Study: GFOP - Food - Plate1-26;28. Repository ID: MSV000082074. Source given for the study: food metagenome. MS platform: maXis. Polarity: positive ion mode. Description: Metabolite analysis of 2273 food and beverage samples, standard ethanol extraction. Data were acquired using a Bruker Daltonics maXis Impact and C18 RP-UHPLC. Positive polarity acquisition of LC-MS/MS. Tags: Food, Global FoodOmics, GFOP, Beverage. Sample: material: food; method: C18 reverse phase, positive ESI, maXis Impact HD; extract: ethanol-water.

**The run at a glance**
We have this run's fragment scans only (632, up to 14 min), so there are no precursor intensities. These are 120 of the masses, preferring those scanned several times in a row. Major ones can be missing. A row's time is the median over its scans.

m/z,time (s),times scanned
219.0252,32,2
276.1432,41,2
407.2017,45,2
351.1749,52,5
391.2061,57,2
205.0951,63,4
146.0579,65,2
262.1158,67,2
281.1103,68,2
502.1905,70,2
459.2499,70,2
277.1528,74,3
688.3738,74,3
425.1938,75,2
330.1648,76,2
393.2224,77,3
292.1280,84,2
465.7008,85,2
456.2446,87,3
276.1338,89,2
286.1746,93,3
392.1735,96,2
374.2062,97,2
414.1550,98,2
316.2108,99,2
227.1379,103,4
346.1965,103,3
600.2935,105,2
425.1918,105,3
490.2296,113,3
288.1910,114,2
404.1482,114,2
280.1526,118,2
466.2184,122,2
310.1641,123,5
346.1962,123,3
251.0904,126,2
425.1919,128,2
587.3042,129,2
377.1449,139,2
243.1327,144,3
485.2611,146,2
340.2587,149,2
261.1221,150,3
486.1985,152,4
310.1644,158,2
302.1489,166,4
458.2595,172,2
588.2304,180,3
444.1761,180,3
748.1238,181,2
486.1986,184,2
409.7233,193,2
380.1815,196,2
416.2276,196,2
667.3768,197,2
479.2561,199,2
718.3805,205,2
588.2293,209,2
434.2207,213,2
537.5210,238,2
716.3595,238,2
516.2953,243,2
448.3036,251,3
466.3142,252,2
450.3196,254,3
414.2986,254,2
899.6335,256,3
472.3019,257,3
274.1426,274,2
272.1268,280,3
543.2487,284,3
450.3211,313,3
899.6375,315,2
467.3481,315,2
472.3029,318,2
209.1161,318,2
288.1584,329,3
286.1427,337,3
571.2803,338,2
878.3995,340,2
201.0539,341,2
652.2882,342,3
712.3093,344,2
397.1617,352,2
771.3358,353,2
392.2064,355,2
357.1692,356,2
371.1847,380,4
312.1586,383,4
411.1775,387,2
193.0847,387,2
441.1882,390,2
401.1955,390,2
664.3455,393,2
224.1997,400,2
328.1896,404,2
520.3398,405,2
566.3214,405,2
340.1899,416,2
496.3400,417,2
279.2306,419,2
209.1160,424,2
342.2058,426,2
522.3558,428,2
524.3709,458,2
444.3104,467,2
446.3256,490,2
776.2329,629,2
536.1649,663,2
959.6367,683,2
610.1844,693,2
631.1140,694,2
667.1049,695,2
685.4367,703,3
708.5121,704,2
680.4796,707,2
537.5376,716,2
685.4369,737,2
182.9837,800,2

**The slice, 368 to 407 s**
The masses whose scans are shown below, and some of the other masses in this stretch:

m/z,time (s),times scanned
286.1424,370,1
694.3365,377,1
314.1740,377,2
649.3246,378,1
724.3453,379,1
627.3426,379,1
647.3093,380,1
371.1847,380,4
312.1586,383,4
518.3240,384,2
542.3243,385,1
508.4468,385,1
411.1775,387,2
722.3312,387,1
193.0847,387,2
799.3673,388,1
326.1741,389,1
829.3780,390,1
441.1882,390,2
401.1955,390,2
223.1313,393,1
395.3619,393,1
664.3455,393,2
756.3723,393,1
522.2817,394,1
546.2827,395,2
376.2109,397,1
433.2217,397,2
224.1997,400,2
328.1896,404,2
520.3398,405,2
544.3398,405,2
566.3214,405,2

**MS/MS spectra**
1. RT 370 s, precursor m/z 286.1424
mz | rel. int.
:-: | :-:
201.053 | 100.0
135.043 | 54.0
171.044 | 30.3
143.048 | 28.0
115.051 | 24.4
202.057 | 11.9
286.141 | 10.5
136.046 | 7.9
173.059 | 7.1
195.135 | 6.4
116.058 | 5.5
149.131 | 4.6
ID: [M+H]+, C17H19NO3, O=C(C=CC=Cc1ccc2c(c1)OCO2)N1CCCCC1, Piperine [level 2].
Peaks: 286.141 = C17H20NO3+ precursor | 201.053 = C12H9O3+ (*C(=O)C=CC=Cc1ccc2c(c1)OCO2) | 173.059 = C11H9O2+ (*C=CC=Cc1ccc2c(c1)OCO2) | 171.044 = C11H7O2+ | 143.048 = C10H7O+ | 135.043 = C8H7O2+

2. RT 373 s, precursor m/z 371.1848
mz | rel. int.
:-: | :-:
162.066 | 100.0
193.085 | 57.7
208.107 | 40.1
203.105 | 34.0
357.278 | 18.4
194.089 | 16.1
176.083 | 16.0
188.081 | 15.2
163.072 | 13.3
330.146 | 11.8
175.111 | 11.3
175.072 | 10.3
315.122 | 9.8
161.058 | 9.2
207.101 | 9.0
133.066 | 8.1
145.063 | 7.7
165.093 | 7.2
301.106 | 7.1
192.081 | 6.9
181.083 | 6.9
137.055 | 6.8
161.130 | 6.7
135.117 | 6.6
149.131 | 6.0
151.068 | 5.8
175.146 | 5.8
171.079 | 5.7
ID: Likely formula C22H26O5 ([M+H]+, ion C22H27O5+).
Peaks: 315.122 = C18H19O5+ (C4H8 lost) | 301.106 = C17H17O5+ (C5H10 lost) | 207.101 = C12H15O3+ | 203.105 = C13H15O2+ | 193.085 = C11H13O3+ | 181.083 = C10H13O3+ | 175.146 = C13H19+ | 175.111 = C12H15O+ | 175.072 = C11H11O2+ | 171.079 = C12H11O+ | 161.130 = C12H17+ | 161.058 = C10H9O2+ | 149.131 = C11H17+ | 145.063 = C10H9O+ | 135.117 = C10H15+
Possible structures (probability): C=CCc1ccc(OC(C)C(O)c2cc(OC)c(OC)c(OC)c2)c(OC)c1 as [M+H-H2O]+ 0.07 | C=CCc1cc(OC)c2c(c1)C(C)C(c1cc(OC)c(OC)c(OC)c1)O2 as [M+H]+ (in silico) 0.06 | C=CCc1cc2c(cc1OC)OC(c1cc(OC)c(OC)c(OC)c1)C2C as [M+H]+ (in silico) 0.05 | something else 0.82

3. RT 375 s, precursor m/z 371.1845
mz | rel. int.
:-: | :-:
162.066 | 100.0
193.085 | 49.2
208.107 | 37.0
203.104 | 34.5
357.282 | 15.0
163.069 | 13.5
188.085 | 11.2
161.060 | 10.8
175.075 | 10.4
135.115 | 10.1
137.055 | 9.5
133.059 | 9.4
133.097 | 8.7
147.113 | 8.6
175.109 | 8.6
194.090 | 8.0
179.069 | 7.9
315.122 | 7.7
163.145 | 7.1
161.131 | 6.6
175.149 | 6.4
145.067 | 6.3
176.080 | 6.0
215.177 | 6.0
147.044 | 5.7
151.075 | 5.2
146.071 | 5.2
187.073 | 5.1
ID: Likely formula C22H26O5 ([M+H]+, ion C22H27O5+).
Peaks: 315.122 = C18H19O5+ (C4H8 lost) | 215.177 = C16H23+ | 203.104 = C13H15O2+ | 193.085 = C11H13O3+ | 187.073 = C12H11O2+ | 179.069 = C10H11O3+ | 175.109 = C12H15O+ | 175.075 = C11H11O2+ | 163.145 = C12H19+ | 161.131 = C12H17+ | 161.060 = C10H9O2+ | 151.075 = C9H11O2+ | 147.044 = C9H7O2+ | 135.115 = C10H15+
Possible structures (probability): C=CCc1ccc(OC(C)C(O)c2cc(OC)c(OC)c(OC)c2)c(OC)c1 as [M+H-H2O]+ 0.07 | C=CCc1cc(OC)c2c(c1)C(C)C(c1cc(OC)c(OC)c(OC)c1)O2 as [M+H]+ (in silico) 0.06 | C=CCc1cc2c(cc1OC)OC(c1cc(OC)c(OC)c(OC)c1)C2C as [M+H]+ (in silico) 0.05 | something else 0.82

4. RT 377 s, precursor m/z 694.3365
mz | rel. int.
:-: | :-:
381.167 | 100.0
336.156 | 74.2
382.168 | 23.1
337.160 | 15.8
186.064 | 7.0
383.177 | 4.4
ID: Ranked ion formulas (unconfirmed): C42H48NO8+, score 0.15. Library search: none.

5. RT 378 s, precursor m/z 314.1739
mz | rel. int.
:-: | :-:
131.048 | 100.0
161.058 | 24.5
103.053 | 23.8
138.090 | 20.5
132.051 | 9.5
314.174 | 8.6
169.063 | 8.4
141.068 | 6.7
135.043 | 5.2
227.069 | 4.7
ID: The ion is C19H24NO3+.
Peaks: 314.174 = C19H24NO3+ precursor | 227.069 = C14H11O3+ (C5H13N lost) | 169.063 = C12H9O+ | 161.058 = C10H9O2+ | 141.068 = C11H9+ | 138.090 = C8H12NO+ | 135.043 = C8H7O2+ | 131.048 = C9H7O+ | 103.053 = C8H7+

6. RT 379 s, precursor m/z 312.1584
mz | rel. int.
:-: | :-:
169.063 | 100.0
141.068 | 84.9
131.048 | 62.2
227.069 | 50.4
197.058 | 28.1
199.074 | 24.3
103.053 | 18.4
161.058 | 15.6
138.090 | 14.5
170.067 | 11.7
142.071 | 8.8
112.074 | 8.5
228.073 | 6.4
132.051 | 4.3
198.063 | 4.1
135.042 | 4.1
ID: The ion is C19H22NO3+. Likely class: Benzodioxoles.
Peaks: 227.069 = C14H11O3+ (C5H11N lost) | 199.074 = C13H11O2+ | 197.058 = C13H9O2+ | 169.063 = C12H9O+ | 161.058 = C10H9O2+ | 141.068 = C11H9+ | 138.090 = C8H12NO+ | 135.042 = C8H7O2+ | 131.048 = C9H7O+ | 112.074 = C6H10NO+ | 103.053 = C8H7+

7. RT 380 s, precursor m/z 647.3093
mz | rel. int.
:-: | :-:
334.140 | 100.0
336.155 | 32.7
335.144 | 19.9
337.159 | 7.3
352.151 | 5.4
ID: Ranked ion formulas (unconfirmed): C27H51O17+, score 0.25. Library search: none.

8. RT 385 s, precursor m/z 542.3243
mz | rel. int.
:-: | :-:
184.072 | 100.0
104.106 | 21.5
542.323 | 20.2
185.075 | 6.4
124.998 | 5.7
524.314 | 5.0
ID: LPC 20:5, C28H48NO7P, [M+H]+; lysophosphatidylcholine by its class-specific fragments.
Peaks: 542.323 = C28H49NO7P+ precursor | 524.314 = C28H47NO6P+ (H2O lost) | 184.072 = C5H15NO4P+ | 124.998 = C2H6O4P+ | 104.106 = C5H14NO+

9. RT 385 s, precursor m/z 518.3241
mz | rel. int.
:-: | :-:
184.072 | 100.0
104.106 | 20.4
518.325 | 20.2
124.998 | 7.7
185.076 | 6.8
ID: [M+H]+ of LPC 18:3, C26H48NO7P (rule-based lipid annotation).
Peaks: 518.325 = C26H49NO7P+ precursor | 124.998 = C2H6O4P+ | 104.106 = C5H14NO+

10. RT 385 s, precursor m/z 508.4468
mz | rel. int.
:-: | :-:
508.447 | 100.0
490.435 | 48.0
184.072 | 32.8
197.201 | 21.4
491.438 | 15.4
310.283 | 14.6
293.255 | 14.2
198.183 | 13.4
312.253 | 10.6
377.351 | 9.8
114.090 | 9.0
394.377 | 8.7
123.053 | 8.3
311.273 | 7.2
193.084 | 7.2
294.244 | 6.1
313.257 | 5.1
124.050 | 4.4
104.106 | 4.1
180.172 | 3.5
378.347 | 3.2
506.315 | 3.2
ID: Neutral losses: H2O to 490.435. Ranked ion formulas (unconfirmed): C30H58N3O3+, score 0.72. Top candidate: [M+H]+ of C30H57N3O3. Assuming C30H58N3O3+: peaks explained: 490.435 C30H56N3O2+, 394.377 C24H48N3O+, 378.347 C23H44N3O+, 377.351 C24H45N2O+, 312.253 C18H34NO3+, 310.283 C18H36N3O+, 293.255 C18H33N2O+, 198.183 C12H24NO+, 197.201 C12H25N2+, 193.084 C11H13O3+, 180.172 C12H22N+, 123.053 C6H7N2O+, 114.090 C6H12NO+, 104.106 C5H14NO+. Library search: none.

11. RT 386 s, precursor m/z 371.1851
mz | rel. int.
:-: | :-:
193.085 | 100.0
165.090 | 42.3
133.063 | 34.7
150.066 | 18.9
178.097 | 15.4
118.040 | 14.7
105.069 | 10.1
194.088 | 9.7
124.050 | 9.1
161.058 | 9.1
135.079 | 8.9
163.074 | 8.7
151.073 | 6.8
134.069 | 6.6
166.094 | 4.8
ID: Tentatively C=CCc1cc(OC)c(OC(C)C(O)c2ccc(OC)c(OC)c2)c(OC)c1 (C22H28O6, [M+H-H2O]+).
Peaks: 193.085 = C11H13O3+ | 165.090 = C10H13O2+ | 163.074 = C10H11O2+ | 161.058 = C10H9O2+ | 135.079 = C9H11O+ | 133.063 = C9H9O+ | 105.069 = C8H9+
Possible structures for C22H28O6 [M+H-H2O]+ (probability): C=CCc1cc(OC)c(OC(C)C(O)c2ccc(OC)c(OC)c2)c(OC)c1 0.56 | C=CCc1cc(OC)c(OC(C)C(OC)c2ccc(O)c(OC)c2)c(OC)c1 0.11 | something else 0.33

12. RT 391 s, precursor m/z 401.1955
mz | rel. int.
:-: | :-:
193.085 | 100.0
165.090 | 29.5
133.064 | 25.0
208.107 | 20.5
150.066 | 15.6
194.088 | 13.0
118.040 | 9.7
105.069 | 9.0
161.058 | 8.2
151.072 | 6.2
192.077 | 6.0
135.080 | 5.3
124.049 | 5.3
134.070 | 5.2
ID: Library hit: 2-(4-Allyl-2,6-dimethoxyphenoxy)-1-(3,4,5-trimethoxyphenyl)-1-propanol; C23H30O7; [M+H-H2O]+; C=CCc1cc(OC)c(OC(C)C(O)c2cc(OC)c(OC)c(OC)c2)c(OC)c1. Stereochemistry is not determined.
Peaks: 193.085 = C11H13O3+ (*Oc1c(OC)cc(CC=C)cc1OC) | 165.090 = C10H13O2+ | 161.058 = C10H9O2+ | 151.072 = C9H11O2+ | 135.080 = C9H11O+ | 133.064 = C9H9O+ | 105.069 = C8H9+

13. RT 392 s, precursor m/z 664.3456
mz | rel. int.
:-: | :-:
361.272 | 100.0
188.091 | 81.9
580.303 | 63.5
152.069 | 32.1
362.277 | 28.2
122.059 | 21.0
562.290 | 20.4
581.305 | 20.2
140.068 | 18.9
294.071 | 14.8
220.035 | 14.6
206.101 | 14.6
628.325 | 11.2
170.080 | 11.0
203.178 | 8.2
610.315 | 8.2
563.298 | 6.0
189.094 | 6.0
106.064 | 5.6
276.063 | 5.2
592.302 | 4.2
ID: Likely formula C31H54NO12P ([M+H]+, ion C31H55NO12P+).
Peaks: 361.272 = C23H37O3+ | 220.035 = C7H11NO5P+ | 206.101 = C8H16NO5+ | 203.178 = C15H23+ | 188.091 = C8H14NO4+ | 170.080 = C8H12NO3+ | 152.069 = C8H10NO2+ | 140.068 = C7H10NO2+ | 122.059 = C7H8NO+ | 106.064 = C7H8N+
Possible structures for C31H54NO12P [M+H]+ (probability): CCCCCC=CCC=CCC=CCC=CCCCC(=O)OC(CO)COP(=O)(O)OCCNCC1(O)OCC(O)C(O)C1O (in silico) 0.13 | CCCCCC=CCC=CCC=CCC=CCCCC(=O)OCC(O)COP(=O)(O)OCCNCC1(O)OCC(O)C(O)C1O (in silico) 0.06 | something else 0.81

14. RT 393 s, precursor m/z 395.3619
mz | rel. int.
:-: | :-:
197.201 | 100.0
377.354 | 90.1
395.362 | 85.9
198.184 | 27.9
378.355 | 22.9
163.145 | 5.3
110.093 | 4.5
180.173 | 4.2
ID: Best ion formula, uncertain: C24H47N2O2+.
Peaks: 395.362 = C24H47N2O2+ precursor | 198.184 = C12H24NO+ | 197.201 = C12H25N2+ | 180.173 = C12H22N+ | 163.145 = C12H19+
Possible structures for C24H46N2O2 [M+H]+ (probability): 1,14-diazacyclohexacosane-2,15-dione, O=C1CCCCCCCCCCCNC(=O)CCCCCCCCCCCN1 0.35 | something else 0.65

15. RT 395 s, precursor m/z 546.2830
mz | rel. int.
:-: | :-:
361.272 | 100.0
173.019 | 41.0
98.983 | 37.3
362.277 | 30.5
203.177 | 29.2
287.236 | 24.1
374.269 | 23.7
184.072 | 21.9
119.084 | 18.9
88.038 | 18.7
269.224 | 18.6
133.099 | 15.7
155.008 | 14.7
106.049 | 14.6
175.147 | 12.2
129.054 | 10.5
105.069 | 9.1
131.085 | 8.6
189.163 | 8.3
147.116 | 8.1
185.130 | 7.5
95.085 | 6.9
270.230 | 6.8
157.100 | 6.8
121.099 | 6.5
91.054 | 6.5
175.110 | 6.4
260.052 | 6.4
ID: A weak lead: LPS 20:4, C26H44NO9P, [M+H]+.
Peaks: 361.272 = C23H37O3+ | 287.236 = C20H31O+ | 269.224 = C20H29+ | 203.177 = C15H23+ | 189.163 = C14H21+ | 185.130 = C14H17+ | 184.072 = C5H15NO4P+ | 175.147 = C13H19+ | 175.110 = C12H15O+ | 173.019 = C3H10O6P+ | 157.100 = C12H13+ | 155.008 = C3H8O5P+ | 147.116 = C11H15+ | 133.099 = C10H13+ | 131.085 = C10H11+ | 129.054 = C6H9O3+ | 121.099 = C9H13+ | 119.084 = C9H11+ | 106.049 = C3H8NO3+ | 105.069 = C8H9+ | 98.983 = H4O4P+ | 95.085 = C7H11+ | 91.054 = C7H7+ | 88.038 = C3H6NO2+

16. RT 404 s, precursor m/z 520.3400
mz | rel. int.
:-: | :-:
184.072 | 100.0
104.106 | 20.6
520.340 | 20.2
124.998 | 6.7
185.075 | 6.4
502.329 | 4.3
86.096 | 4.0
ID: LPC 18:2, C26H50NO7P, [M+H]+; lysophosphatidylcholine by its class-specific fragments.
Peaks: 520.340 = C26H51NO7P+ precursor | 502.329 = C26H49NO6P+ (H2O lost) | 184.072 = C5H15NO4P+ | 124.998 = C2H6O4P+ | 104.106 = C5H14NO+ | 86.096 = C5H12N+

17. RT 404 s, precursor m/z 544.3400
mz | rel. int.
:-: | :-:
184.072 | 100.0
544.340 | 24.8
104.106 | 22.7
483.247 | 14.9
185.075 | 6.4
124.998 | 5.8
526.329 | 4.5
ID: Likely the lipid LPC 20:4 (C28H50NO7P, [M+H]+).
Peaks: 544.340 = C28H51NO7P+ precursor | 526.329 = C28H49NO6P+ (H2O lost) | 184.072 = C5H15NO4P+ | 124.998 = C2H6O4P+ | 104.106 = C5H14NO+

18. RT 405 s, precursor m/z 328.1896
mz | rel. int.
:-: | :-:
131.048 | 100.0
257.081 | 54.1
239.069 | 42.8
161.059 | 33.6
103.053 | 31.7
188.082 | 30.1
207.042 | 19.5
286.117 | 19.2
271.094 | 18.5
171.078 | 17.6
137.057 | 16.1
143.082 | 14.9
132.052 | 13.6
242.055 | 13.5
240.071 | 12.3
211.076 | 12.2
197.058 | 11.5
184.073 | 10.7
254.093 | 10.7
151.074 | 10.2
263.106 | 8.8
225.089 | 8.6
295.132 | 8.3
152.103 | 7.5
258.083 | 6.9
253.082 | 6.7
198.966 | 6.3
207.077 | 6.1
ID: Best ion formula, uncertain: C20H26NO3+.
Peaks: 225.089 = C15H13O2+ | 197.058 = C13H9O2+ | 171.078 = C12H11O+ | 161.059 = C10H9O2+ | 151.074 = C9H11O2+ | 131.048 = C9H7O+ | 103.053 = C8H7+

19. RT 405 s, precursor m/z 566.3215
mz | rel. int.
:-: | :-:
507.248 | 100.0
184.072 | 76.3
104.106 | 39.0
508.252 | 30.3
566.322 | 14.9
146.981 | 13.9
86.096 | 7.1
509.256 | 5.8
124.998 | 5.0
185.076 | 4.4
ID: Appears at about the same time as scan 17, and together they fit one molecule, C28H50NO7P, as [M+H]+ there and [M+Na]+ here. A weak lead: LPC 20:4, C28H50NO7P, [M+Na]+.
Peaks: 566.322 = C28H50NNaO7P+ precursor | 507.248 = C25H41NaO7P+ (C3H9N lost) | 146.981 = C2H5NaO4P+ | 104.106 = C5H14NO+ | 86.096 = C5H12N+

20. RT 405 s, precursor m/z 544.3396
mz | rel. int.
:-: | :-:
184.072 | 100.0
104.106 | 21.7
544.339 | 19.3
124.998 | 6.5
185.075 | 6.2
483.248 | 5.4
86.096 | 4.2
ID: lysophosphatidylcholine; LPC 20:4; C28H50NO7P; [M+H]+.
Peaks: 544.339 = C28H51NO7P+ precursor | 184.072 = C5H15NO4P+ | 124.998 = C2H6O4P+ | 104.106 = C5H14NO+ | 86.096 = C5H12N+

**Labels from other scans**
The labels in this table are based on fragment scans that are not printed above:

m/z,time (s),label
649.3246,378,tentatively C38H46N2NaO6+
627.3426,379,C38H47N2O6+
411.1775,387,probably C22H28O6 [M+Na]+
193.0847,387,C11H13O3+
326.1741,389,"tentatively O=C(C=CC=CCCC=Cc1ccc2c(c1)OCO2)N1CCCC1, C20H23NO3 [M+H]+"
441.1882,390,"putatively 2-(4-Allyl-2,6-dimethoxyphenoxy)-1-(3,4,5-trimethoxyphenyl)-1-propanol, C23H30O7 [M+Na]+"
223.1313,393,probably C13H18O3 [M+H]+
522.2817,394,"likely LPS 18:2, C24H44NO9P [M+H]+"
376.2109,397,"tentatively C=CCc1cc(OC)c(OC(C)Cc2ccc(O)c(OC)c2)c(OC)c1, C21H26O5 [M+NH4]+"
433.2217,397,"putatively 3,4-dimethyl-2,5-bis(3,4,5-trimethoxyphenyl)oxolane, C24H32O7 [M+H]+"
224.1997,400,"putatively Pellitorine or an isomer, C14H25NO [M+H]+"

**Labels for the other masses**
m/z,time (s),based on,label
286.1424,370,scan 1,"putatively Piperine, C17H19NO3 [M+H]+"
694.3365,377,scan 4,unlabelled
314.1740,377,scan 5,C19H24NO3+
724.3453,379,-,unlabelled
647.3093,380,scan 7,unlabelled
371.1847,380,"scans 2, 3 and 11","tentatively C=CCc1cc(OC)c(OC(C)C(O)c2ccc(OC)c(OC)c2)c(OC)c1, C22H28O6 [M+H-H2O]+"
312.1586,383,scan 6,C19H22NO3+
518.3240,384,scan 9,"LPC 18:3, C26H48NO7P [M+H]+"
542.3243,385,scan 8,"LPC 20:5, C28H48NO7P [M+H]+"
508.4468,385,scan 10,unlabelled
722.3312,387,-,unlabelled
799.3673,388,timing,probably [2M+Na]+ of the molecule that gives 411.1775 (C22H28O6)
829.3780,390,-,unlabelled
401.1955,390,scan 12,"putatively 2-(4-Allyl-2,6-dimethoxyphenoxy)-1-(3,4,5-trimethoxyphenyl)-1-propanol, C23H30O7 [M+H-H2O]+"
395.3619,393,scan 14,tentatively C24H47N2O2+
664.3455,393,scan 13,probably C31H54NO12P [M+H]+
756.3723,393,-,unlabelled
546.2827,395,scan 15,"tentatively LPS 20:4, C26H44NO9P [M+H]+"
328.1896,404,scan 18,tentatively C20H26NO3+
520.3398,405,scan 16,"LPC 18:2, C26H50NO7P [M+H]+"
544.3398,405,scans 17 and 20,"likely LPC 20:4, C28H50NO7P [M+H]+"
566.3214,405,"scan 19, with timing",probably [M+Na]+ of the molecule that gives 544.3398 (likely LPC 20:4)

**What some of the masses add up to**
- At 387 s, 2 masses probably come from one molecule, C22H28O6: 411.1775 [M+Na]+ and 799.3673 [2M+Na]+.
- At 405 s, 2 masses probably come from one molecule, likely LPC 20:4 (C28H50NO7P): 544.3398 [M+H]+ and 566.3214 [M+Na]+.